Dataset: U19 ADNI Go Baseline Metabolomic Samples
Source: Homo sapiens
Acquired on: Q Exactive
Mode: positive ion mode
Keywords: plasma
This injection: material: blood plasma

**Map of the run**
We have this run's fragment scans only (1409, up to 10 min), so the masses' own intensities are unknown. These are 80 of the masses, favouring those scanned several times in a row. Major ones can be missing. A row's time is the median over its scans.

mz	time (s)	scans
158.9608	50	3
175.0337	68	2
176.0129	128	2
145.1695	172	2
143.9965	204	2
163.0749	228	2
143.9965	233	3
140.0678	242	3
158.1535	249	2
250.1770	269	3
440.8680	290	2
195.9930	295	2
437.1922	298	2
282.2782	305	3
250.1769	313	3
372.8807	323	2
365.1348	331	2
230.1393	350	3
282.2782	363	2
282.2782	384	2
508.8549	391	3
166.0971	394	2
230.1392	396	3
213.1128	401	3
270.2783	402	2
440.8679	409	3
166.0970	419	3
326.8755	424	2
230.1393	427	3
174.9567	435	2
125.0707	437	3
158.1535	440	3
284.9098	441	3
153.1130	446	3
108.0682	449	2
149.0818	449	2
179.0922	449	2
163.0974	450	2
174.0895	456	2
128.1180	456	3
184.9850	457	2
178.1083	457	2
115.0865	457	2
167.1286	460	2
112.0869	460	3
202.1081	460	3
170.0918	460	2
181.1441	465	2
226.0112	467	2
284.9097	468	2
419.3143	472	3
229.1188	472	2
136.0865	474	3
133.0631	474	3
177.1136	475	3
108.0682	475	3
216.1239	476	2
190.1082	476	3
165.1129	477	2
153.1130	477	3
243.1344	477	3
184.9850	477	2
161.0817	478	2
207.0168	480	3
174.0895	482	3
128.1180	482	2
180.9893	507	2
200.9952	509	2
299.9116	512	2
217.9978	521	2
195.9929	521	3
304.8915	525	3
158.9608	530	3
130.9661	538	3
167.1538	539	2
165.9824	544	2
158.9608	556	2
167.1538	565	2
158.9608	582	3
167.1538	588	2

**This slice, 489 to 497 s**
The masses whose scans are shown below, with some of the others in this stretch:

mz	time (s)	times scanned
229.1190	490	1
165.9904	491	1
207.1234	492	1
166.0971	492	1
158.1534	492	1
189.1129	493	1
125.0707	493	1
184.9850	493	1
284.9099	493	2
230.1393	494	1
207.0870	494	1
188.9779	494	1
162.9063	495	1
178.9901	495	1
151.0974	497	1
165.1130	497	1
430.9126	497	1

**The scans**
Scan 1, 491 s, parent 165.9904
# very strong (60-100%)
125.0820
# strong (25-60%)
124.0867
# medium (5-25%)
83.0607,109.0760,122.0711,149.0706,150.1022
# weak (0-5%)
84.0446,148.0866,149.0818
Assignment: Likely inorganic or metal-containing ion. A better scan would help confirm this. (p = 0.78)

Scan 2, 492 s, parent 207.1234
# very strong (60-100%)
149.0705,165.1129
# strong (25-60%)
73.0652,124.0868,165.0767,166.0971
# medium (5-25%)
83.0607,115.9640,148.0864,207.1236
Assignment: Best ion formula, uncertain: C10H15N4O+. (p = 0.88).
Peak assignments:
  207.1236 = C10H15N4O+ precursor
  166.0971 = C8H12N3O+ loss of C2H3N
  165.1129 = C8H13N4+ loss of C2H2O
  165.0767 = C7H9N4O+ loss of C3H6
  149.0705 = C8H9N2O+ loss of C2H6N2
  148.0864 = C8H10N3+ loss of C2H5NO
  124.0868 = C6H10N3+ loss of C4H5NO
  83.0607 = C4H7N2+
  73.0652 = C4H9O+

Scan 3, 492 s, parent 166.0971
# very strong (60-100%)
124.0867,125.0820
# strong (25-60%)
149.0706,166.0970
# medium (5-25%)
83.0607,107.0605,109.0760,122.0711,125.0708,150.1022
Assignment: Ion C8H12N3O+, likely [M+H]+ of C8H11N3O; structure open. (p = 0.81).
Peak assignments:
  166.0970 = C8H12N3O+ precursor
  149.0706 = C8H9N2O+ loss of NH3
  125.0708 = C6H9N2O+ loss of C2H3N
  124.0867 = C6H10N3+ loss of C2H2O
  122.0711 = C6H8N3+ loss of C2H4O
  109.0760 = C6H9N2+ loss of C2H3NO
  107.0605 = C6H7N2+ loss of C2H5NO
  83.0607 = C4H7N2+ loss of C4H5NO

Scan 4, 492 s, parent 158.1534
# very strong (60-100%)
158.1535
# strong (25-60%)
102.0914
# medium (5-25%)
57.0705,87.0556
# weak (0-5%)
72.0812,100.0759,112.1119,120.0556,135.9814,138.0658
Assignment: Ion C9H20NO+, likely [M+H]+ of C9H19NO; structure open. (p = 0.84).
Peak assignments:
  158.1535 = C9H20NO+ precursor
  112.1119 = C7H14N+ loss of C2H6O
  102.0914 = C5H12NO+ loss of C4H8
  100.0759 = C5H10NO+ loss of C4H10
  72.0812 = C4H10N+ loss of C5H10O
  57.0705 = C4H9+

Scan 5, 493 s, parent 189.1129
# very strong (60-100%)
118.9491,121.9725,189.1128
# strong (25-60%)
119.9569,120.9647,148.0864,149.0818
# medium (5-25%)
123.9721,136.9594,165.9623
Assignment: Likely inorganic or metal-containing ion. A better scan would help confirm this. (p = 0.78)

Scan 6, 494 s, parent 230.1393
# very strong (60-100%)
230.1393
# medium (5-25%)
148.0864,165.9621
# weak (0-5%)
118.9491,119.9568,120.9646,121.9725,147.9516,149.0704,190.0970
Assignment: Composition C12H16N5+; not identified further. A better scan would help confirm this.

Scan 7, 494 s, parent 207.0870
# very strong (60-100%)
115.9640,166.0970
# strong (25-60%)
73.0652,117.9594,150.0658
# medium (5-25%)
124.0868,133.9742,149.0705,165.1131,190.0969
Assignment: Fragments with one fitting formula: 124.0868 C6H10N3+.

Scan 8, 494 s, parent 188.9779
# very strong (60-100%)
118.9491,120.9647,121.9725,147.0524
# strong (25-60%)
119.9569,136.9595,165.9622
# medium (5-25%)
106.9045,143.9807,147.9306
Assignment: Likely inorganic or metal-containing ion. (p = 0.80)

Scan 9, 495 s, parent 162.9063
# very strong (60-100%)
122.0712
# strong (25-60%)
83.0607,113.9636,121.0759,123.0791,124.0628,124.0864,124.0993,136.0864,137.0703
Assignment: Likely inorganic or metal-containing ion. A better scan would help confirm this. (p = 0.78)

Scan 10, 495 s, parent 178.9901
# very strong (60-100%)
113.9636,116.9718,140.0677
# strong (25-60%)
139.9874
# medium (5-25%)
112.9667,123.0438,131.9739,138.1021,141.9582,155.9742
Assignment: Likely inorganic or metal-containing ion. (p = 0.80)

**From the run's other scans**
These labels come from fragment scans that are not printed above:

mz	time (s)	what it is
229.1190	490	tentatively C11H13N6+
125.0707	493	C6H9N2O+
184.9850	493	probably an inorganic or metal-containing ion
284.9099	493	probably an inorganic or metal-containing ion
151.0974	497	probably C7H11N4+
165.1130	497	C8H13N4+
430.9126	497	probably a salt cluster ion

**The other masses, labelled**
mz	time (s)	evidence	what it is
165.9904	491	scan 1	probably an inorganic or metal-containing ion
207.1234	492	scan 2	tentatively C10H15N4O+
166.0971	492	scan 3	probably C8H11N3O [M+H]+
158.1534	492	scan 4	probably C9H19NO [M+H]+
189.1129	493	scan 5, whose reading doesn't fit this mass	unknown
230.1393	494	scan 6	probably C12H16N5+
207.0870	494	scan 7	unknown
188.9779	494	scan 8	probably an inorganic or metal-containing ion
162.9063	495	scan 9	probably an inorganic or metal-containing ion
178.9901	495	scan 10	probably an inorganic or metal-containing ion